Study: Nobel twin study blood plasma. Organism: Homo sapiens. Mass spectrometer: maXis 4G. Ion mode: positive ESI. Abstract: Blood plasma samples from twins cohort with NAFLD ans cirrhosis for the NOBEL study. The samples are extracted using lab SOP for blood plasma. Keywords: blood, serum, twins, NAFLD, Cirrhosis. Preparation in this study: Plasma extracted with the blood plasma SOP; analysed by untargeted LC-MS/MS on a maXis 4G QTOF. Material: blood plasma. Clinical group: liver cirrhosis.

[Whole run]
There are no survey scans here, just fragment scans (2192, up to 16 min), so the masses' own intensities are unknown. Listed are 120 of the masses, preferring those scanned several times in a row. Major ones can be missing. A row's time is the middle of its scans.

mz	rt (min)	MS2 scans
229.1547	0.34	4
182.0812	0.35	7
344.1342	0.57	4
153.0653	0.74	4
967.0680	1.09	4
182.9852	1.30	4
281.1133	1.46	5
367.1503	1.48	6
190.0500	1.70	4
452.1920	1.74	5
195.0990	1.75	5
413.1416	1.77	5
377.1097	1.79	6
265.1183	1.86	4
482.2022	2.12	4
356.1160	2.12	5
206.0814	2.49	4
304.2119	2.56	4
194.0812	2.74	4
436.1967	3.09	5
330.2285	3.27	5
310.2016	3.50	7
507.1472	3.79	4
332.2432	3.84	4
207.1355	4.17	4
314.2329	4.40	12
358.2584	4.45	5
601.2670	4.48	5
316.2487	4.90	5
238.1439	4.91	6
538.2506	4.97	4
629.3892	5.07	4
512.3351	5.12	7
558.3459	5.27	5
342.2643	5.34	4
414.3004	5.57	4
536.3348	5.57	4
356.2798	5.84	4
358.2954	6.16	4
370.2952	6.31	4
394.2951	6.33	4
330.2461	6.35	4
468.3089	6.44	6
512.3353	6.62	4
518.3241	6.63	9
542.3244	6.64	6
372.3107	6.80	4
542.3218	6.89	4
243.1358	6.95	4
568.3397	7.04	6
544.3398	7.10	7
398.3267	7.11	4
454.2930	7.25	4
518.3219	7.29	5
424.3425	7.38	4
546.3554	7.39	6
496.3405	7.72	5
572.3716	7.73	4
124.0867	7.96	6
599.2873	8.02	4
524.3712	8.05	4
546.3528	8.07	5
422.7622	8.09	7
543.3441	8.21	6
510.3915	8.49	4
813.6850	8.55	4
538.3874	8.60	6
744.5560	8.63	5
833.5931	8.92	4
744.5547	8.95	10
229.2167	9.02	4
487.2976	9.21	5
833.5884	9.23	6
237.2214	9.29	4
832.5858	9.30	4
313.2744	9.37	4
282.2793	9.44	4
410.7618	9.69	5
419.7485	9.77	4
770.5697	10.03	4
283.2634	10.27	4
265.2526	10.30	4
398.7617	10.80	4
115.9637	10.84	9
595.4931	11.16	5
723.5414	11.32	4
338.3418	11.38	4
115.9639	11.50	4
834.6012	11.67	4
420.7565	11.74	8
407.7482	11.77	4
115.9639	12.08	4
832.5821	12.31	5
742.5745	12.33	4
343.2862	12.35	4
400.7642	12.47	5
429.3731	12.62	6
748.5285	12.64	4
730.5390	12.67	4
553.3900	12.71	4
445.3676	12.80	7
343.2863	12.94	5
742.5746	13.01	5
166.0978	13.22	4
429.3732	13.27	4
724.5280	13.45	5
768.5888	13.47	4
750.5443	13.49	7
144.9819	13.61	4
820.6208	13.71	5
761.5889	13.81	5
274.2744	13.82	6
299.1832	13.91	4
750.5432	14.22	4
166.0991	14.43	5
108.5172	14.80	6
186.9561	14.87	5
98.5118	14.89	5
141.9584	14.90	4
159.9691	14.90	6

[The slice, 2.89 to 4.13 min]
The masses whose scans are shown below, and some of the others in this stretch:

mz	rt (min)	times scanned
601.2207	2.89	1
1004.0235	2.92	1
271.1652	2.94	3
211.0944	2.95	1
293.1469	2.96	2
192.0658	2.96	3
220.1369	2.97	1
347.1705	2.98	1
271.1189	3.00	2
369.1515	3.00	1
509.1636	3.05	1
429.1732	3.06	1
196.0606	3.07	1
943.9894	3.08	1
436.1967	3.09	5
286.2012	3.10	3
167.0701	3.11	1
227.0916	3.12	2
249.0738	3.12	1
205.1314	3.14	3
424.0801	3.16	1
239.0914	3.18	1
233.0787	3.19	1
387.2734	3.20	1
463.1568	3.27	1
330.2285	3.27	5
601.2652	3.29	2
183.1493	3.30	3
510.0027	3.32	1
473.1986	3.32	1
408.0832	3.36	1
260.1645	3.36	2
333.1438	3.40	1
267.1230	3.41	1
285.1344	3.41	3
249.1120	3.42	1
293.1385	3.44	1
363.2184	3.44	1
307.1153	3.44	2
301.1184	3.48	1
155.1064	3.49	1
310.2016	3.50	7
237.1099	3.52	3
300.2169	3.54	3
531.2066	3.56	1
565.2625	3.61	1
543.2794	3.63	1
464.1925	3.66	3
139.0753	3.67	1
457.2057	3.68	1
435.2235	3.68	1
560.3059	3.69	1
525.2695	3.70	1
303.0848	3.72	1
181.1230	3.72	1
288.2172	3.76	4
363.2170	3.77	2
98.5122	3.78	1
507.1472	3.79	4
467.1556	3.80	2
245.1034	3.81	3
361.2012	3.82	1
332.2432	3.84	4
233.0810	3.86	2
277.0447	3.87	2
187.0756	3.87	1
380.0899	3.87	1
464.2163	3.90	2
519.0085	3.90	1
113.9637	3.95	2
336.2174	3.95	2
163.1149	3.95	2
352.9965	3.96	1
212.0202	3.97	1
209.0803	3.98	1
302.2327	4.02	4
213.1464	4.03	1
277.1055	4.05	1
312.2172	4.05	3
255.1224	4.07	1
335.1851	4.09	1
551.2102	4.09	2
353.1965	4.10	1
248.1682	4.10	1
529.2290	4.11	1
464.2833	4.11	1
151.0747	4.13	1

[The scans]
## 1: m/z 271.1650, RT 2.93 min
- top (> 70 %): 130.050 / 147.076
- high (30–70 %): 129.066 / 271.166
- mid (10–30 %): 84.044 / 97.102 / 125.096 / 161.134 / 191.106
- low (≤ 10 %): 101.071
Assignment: Composition C13H23N2O4+; not identified further. Estimated probability 1.00. Class: Carboxylic acids and derivatives.
Peaks: 84.044 = C4H6NO+; 97.102 = C7H13+; 101.071 = C4H9N2O+; 125.096 = C8H13O+; 129.066 = C5H9N2O2+; 130.050 = C5H8NO3+; 147.076 = C5H11N2O3+; 191.106 = C12H15O2+; 271.166 = C13H23N2O4+ precursor

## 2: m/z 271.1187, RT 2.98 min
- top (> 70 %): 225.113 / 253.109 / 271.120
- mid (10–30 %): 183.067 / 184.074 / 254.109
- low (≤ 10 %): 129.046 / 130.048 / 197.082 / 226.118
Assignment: C14H15N4O2+; most likely C14H14N4O2 as [M+H]+. No structure assigned. Estimated probability 0.96. Class: Diazanaphthalenes.
Peaks: 129.046 = C8H5N2+; 183.067 = C10H7N4+ (C4H8O2 lost); 197.082 = C11H9N4+ (C3H6O2 lost); 225.113 = C13H13N4+ (CH2O2 lost); 253.109 = C14H13N4O+ (H2O lost); 271.120 = C14H15N4O2+ precursor

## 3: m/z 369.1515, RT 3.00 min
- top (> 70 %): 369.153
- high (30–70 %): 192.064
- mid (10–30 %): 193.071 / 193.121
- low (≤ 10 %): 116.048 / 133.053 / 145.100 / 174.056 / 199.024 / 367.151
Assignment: Ion formula probably C16H26NaO8+. Estimated probability 0.77.
Peaks: 145.100 = C11H13+; 193.071 = C7H13O6+; 199.024 = C8H7O6+

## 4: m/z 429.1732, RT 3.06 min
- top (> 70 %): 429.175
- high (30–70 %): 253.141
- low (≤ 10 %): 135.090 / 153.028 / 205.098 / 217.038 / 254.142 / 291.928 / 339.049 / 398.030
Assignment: Ion formula probably C18H30NaO10+.

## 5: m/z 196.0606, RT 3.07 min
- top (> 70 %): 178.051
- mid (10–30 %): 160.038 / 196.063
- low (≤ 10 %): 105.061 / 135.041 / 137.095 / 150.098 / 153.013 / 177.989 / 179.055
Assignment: Ion formula probably C9H10NO4+. Estimated probability 0.81.
Peaks: 178.051 = C9H8NO3+ (H2O lost)

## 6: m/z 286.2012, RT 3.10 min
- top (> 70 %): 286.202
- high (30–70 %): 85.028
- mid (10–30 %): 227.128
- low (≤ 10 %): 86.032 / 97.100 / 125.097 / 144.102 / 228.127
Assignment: Composition C15H28NO4+; not identified further. Estimated probability 1.00. Class: Fatty Acyls.
Peaks: 85.028 = C4H5O2+; 144.102 = C7H14NO2+; 227.128 = C12H19O4+ (C3H9N lost); 286.202 = C15H28NO4+ precursor

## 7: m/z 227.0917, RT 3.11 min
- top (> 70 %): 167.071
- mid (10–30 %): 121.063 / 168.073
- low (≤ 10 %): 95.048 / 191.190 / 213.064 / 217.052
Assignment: Ion formula probably C11H15O5+. The call may need more than this one scan. Estimated probability 0.82.
Peaks: 167.071 = C9H11O3+ (C2H4O2 lost)

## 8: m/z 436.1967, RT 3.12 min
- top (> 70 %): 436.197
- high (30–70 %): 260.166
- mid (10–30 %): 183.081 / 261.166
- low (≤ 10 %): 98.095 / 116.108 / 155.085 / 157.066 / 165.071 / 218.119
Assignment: Ion formula probably C22H30NO8+. A better scan would help confirm this.

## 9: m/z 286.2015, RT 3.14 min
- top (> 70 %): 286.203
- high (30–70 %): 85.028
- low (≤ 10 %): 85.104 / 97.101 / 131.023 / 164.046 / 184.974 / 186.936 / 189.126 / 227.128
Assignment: [M+H]+ of CAR 8:1, C15H27NO4 (rule-based lipid annotation).
Peaks: 85.028 = C4H5O2+; 97.101 = C7H13+; 189.126 = C13H17O+; 227.128 = C12H19O4+ (C3H9N lost); 286.203 = C15H28NO4+ precursor

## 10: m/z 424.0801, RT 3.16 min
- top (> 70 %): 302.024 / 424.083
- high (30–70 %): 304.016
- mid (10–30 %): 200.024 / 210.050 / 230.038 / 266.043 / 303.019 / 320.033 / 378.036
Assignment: Candidate ion formulas, none certain: C17H18N3O8S+ 0.16. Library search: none.

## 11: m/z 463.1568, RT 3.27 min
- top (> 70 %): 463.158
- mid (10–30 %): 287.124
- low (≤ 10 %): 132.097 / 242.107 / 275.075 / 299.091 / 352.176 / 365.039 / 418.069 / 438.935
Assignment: Precursor loses C6H8O6 to 287.124. No formula scored well. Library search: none.

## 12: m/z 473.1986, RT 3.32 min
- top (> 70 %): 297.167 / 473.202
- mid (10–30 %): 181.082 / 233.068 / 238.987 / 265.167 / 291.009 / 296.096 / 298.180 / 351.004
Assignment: Precursor loses C6H8O6 to 297.167. No formula scored well. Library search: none.

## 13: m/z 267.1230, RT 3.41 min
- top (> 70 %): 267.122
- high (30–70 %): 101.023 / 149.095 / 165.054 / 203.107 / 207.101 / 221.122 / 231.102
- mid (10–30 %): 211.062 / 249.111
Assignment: Ion formula probably C14H19O5+. Estimated probability 0.79.
Peaks: 101.023 = C4H5O3+; 165.054 = C9H9O3+; 203.107 = C13H15O2+ (CH2O2 + H2O lost); 207.101 = C12H15O3+ (C2H4O2 lost); 231.102 = C14H15O3+ (2 H2O lost); 249.111 = C14H17O4+ (H2O lost); 267.122 = C14H19O5+ precursor

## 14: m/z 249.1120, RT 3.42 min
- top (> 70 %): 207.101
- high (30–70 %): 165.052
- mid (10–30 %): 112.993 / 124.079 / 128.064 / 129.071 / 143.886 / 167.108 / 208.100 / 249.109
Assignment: Ion formula probably C14H17O4+.

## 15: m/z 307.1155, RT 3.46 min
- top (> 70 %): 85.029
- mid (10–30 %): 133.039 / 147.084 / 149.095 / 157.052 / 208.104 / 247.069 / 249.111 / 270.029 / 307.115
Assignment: Ion formula probably C14H20NaO6+. Estimated probability 0.57.
Peaks: 85.029 = C4H5O2+; 149.095 = C10H13O+; 249.111 = C14H17O4+; 307.115 = C14H20NaO6+ precursor

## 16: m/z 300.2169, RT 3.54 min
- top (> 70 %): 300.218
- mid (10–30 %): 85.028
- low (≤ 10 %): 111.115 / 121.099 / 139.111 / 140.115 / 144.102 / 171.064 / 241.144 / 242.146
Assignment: Level 3: CAR 9:1 | C16H29NO4 | [M+H]+.
Peaks: 85.028 = C4H5O2+; 139.111 = C9H15O+; 144.102 = C7H14NO2+; 241.144 = C13H21O4+ (C3H9N lost); 300.218 = C16H30NO4+ precursor

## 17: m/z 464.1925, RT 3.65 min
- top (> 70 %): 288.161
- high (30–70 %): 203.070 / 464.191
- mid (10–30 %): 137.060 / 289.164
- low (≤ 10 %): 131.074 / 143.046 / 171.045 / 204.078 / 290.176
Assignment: Ion formula probably C23H30NO9+. A better scan would help confirm this.

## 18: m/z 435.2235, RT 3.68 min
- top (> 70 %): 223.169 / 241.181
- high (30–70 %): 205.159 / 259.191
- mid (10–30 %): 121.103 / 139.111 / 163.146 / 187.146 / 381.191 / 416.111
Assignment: Ion formula probably C20H35O10+. Estimated probability 0.59.
Peaks: 139.111 = C9H15O+; 205.159 = C14H21O+; 223.169 = C14H23O2+; 241.181 = C14H25O3+; 381.191 = C20H29O7+ (3 H2O lost)

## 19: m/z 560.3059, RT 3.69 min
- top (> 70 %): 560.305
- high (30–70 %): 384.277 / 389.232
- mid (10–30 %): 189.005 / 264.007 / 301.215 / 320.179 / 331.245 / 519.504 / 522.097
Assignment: Ion formula probably C27H46NO11+. Another ion of the same compound would help confirm this. Much of the strong signal is not assigned to this ion.

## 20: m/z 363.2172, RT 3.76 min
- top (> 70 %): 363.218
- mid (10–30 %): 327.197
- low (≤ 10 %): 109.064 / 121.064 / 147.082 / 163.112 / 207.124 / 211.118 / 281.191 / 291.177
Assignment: C21H31O5+; most likely C21H30O5 as [M+H]+. No structure assigned.

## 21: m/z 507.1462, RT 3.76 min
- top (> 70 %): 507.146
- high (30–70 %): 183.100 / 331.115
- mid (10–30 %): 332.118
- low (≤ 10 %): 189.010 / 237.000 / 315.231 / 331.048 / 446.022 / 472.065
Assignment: Ion formula probably C22H28NaO12+.

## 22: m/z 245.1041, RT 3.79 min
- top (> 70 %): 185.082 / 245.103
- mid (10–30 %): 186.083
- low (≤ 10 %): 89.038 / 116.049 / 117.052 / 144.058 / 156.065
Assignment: Precursor loses C2H4O2 to 185.082. Candidate ion formulas, none certain: C12H13N4O2+ 0.19. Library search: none.

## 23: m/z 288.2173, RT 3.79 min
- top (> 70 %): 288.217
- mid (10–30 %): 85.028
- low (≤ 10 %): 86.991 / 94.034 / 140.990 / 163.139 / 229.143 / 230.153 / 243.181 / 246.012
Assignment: Composition C15H30NO4+; not identified further.

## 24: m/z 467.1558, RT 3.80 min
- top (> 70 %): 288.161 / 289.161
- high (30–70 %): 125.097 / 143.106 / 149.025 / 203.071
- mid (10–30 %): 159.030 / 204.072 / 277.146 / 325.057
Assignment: No formula scored well. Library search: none.

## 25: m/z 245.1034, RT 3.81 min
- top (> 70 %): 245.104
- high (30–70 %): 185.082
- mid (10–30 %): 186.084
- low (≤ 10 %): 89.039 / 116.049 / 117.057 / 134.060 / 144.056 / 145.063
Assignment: [M+H]+ of C12H12N4O2, probably methyl (2E)-2-(phthalazin-1-ylhydrazinylidene)propanoate, COC(=O)C(C)=NNc1nncc2ccccc12. Estimated probability 0.76. Class: Diazines.
Chance of each structure for C12H12N4O2 [M+H]+: methyl (2E)-2-(phthalazin-1-ylhydrazinylidene)propanoate, COC(=O)C(C)=NNc1nncc2ccccc12 (76%); none of these (24%)
Peaks: 89.039 = C7H5+; 116.049 = C8H6N+; 185.082 = C10H9N4+ (piece *C(C)=NNc1nncc2ccccc12); 245.104 = C12H13N4O2+ precursor

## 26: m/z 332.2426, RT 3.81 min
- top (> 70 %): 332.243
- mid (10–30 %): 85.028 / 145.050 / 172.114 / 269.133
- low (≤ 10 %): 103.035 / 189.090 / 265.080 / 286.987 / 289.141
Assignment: Ion formula probably C17H34NO5+. A better scan would help confirm this.

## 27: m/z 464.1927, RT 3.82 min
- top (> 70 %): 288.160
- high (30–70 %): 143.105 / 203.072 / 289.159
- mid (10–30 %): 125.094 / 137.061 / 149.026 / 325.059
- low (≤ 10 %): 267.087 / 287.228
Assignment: Ion formula probably C23H30NO9+. A better scan would help confirm this. Estimated probability 0.83.
Peaks: 203.072 = C15H9N+•; 267.087 = C13H15O6+; 288.160 = C17H22NO3+; 289.159 = C21H21O+

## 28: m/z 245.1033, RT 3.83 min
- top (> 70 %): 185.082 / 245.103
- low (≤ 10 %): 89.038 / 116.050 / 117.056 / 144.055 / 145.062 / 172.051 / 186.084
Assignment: [M+H]+ of C12H12N4O2, probably methyl (2E)-2-(phthalazin-1-ylhydrazinylidene)propanoate, COC(=O)C(C)=NNc1nncc2ccccc12. Estimated probability 0.76. Class: Diazines.
Chance of each structure for C12H12N4O2 [M+H]+: methyl (2E)-2-(phthalazin-1-ylhydrazinylidene)propanoate, COC(=O)C(C)=NNc1nncc2ccccc12 (76%); none of these (24%)
Peaks: 116.050 = C8H6N+; 144.055 = C8H6N3+ (piece *Nc1nncc2ccccc12); 185.082 = C10H9N4+ (piece *C(C)=NNc1nncc2ccccc12); 245.103 = C12H13N4O2+ precursor

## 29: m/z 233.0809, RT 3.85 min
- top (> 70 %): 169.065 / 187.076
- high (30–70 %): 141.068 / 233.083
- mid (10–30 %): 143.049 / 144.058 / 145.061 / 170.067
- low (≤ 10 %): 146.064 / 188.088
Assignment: Precursor loses CH2O2 to 187.076, CH2O2 + H2O to 169.065. No formula scored well. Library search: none.

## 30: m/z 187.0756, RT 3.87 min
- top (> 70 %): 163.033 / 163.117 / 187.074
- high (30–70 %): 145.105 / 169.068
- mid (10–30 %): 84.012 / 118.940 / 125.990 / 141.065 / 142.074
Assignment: Ion formula probably C12H11O2+. Much of the strong signal is not assigned to this ion.

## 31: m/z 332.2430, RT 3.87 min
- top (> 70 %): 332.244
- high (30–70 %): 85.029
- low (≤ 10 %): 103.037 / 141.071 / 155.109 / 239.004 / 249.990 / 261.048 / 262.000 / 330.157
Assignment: Ion formula probably C17H34NO5+. A better scan would help confirm this.

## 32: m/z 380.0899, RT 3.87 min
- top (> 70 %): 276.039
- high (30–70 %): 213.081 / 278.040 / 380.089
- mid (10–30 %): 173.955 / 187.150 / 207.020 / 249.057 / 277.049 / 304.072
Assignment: Ion formula probably C18H19ClNO6+. A better scan would help confirm this.

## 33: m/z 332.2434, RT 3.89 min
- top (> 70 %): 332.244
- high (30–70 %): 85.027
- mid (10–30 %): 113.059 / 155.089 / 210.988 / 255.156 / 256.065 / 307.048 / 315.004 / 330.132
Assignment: Ion formula probably C17H34NO5+. A better scan would help confirm this. Much of the strong signal is not assigned to this ion.

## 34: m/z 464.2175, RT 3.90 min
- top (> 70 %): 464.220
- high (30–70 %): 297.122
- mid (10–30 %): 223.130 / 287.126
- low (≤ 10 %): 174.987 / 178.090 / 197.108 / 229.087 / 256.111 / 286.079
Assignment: Ion formula probably C26H30N3O5+. A better scan would help confirm this.

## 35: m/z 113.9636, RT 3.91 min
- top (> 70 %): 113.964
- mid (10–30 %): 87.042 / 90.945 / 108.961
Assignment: Likely iron adduct ion: FeC2H4NO+. A better scan would help confirm this. Estimated probability 0.94.

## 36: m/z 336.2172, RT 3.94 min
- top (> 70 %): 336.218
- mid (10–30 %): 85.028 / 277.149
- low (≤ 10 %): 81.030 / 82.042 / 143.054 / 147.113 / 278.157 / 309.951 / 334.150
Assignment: Composition C19H30NO4+; not identified further.

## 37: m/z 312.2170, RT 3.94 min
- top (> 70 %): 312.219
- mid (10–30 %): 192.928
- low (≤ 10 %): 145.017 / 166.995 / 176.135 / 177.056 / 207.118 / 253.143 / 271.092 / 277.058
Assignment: Composition C17H30NO4+; not identified further. A better scan would help confirm this.

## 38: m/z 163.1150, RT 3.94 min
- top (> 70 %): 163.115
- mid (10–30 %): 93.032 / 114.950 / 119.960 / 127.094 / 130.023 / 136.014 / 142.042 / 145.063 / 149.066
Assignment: Ion formula probably C8H19OS+. A better scan would help confirm this.

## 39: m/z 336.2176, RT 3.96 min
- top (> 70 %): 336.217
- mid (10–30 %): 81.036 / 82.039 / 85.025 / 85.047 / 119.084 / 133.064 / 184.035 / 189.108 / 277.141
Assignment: Composition C19H30NO4+; not identified further. A better scan would help confirm this.

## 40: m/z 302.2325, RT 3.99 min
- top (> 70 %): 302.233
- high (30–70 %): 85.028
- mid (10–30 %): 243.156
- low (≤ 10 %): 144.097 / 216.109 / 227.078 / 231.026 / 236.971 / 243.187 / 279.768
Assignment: Ion formula probably C16H32NO4+. Estimated probability 0.80. Class: Fatty Acyls.
Peaks: 85.028 = C4H5O2+; 302.233 = C16H32NO4+ precursor

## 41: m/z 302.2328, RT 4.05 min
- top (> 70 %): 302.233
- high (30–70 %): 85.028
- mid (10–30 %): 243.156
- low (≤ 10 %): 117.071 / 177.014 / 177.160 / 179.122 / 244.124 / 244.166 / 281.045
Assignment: Ion formula probably C16H32NO4+. Estimated probability 0.80. Class: Fatty Acyls.
Peaks: 85.028 = C4H5O2+; 302.233 = C16H32NO4+ precursor

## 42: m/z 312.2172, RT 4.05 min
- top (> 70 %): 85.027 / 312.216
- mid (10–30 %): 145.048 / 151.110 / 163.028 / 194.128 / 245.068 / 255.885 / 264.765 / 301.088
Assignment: Ion formula probably C17H30NO4+. A better scan would help confirm this.

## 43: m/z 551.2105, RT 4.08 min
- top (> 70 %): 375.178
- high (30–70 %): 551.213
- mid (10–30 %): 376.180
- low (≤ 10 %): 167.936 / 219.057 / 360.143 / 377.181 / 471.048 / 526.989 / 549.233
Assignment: Ion formula probably C25H36NaO12+. Estimated probability 0.77.
Peaks: 375.178 = C19H28NaO6+; 551.213 = C25H36NaO12+ precursor

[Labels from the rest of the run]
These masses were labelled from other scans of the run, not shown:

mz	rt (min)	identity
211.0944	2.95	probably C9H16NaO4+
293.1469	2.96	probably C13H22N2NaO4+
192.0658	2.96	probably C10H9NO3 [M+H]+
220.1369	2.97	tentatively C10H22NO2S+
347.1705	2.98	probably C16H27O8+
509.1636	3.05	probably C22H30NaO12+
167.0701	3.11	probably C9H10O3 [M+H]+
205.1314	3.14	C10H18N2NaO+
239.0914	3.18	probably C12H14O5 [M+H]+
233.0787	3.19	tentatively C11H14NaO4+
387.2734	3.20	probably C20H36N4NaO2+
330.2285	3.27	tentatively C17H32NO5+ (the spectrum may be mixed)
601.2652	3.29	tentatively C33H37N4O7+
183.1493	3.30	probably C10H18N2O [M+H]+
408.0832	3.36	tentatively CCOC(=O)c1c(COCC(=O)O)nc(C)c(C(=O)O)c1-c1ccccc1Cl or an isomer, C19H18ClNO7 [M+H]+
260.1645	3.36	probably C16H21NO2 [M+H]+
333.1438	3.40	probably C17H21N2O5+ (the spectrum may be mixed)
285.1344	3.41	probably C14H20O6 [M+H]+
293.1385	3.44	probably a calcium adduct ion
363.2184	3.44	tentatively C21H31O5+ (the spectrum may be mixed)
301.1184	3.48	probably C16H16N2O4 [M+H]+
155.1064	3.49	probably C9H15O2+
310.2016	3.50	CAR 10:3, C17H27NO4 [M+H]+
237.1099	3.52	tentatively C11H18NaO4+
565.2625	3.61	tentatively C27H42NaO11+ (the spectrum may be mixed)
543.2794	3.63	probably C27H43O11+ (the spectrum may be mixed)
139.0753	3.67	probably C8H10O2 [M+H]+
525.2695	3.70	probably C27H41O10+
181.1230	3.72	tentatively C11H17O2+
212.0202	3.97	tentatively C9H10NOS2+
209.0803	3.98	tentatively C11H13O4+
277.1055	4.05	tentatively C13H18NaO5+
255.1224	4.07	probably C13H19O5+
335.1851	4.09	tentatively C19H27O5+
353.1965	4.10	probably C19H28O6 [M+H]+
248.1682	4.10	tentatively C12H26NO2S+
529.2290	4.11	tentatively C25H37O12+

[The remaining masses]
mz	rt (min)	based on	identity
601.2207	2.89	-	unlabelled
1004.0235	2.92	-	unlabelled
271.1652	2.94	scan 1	C13H23N2O4+
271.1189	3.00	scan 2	probably C14H14N4O2 [M+H]+
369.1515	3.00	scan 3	tentatively C16H26NaO8+
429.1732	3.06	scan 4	tentatively C18H30NaO10+
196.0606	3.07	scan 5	tentatively C9H10NO4+
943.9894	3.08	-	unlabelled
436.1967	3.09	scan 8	tentatively C22H30NO8+
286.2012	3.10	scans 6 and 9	CAR 8:1, C15H27NO4 [M+H]+
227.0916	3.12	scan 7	tentatively C11H15O5+
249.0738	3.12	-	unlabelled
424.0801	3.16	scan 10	unlabelled
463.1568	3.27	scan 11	unlabelled
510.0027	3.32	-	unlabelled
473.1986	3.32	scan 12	unlabelled
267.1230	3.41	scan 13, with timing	probably [M+H-H2O]+ of the molecule that gives 285.1344 (C14H20O6)
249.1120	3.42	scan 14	tentatively C14H17O4+
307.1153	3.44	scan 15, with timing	probably [M+Na]+ of the molecule that gives 285.1344 (C14H20O6)
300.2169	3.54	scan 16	CAR 9:1, C16H29NO4 [M+H]+
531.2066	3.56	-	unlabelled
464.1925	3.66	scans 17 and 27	tentatively C23H30NO9+
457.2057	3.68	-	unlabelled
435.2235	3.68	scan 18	tentatively C20H35O10+
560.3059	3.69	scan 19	tentatively C27H46NO11+ (the spectrum may be mixed)
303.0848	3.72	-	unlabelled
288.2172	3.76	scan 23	probably C15H30NO4+
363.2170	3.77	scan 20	probably C21H30O5 [M+H]+
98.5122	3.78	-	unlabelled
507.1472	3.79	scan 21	tentatively C22H28NaO12+
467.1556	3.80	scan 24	unlabelled
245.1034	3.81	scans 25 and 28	likely methyl (2E)-2-(phthalazin-1-ylhydrazinylidene)propanoate, C12H12N4O2 [M+H]+
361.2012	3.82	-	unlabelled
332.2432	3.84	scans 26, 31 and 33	tentatively C17H34NO5+
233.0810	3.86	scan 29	unlabelled
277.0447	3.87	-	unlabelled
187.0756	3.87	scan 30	tentatively C12H11O2+ (the spectrum may be mixed)
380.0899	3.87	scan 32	tentatively C18H19ClNO6+
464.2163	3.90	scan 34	tentatively C26H30N3O5+
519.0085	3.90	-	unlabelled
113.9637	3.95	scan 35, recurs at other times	probably an iron adduct ion (perhaps background, or a peak's tail)
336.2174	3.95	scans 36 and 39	probably C19H30NO4+
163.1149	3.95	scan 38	tentatively C8H19OS+
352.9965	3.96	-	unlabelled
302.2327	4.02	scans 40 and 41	tentatively C16H32NO4+
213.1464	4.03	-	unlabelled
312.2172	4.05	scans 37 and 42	probably C17H30NO4+
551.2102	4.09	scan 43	tentatively C25H36NaO12+
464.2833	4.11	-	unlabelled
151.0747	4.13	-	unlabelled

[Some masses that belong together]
- At 3.41 min, 3 masses probably come from one molecule, C14H20O6: 285.1344 [M+H]+, 307.1153 [M+Na]+ and 267.1230 [M+H-H2O]+.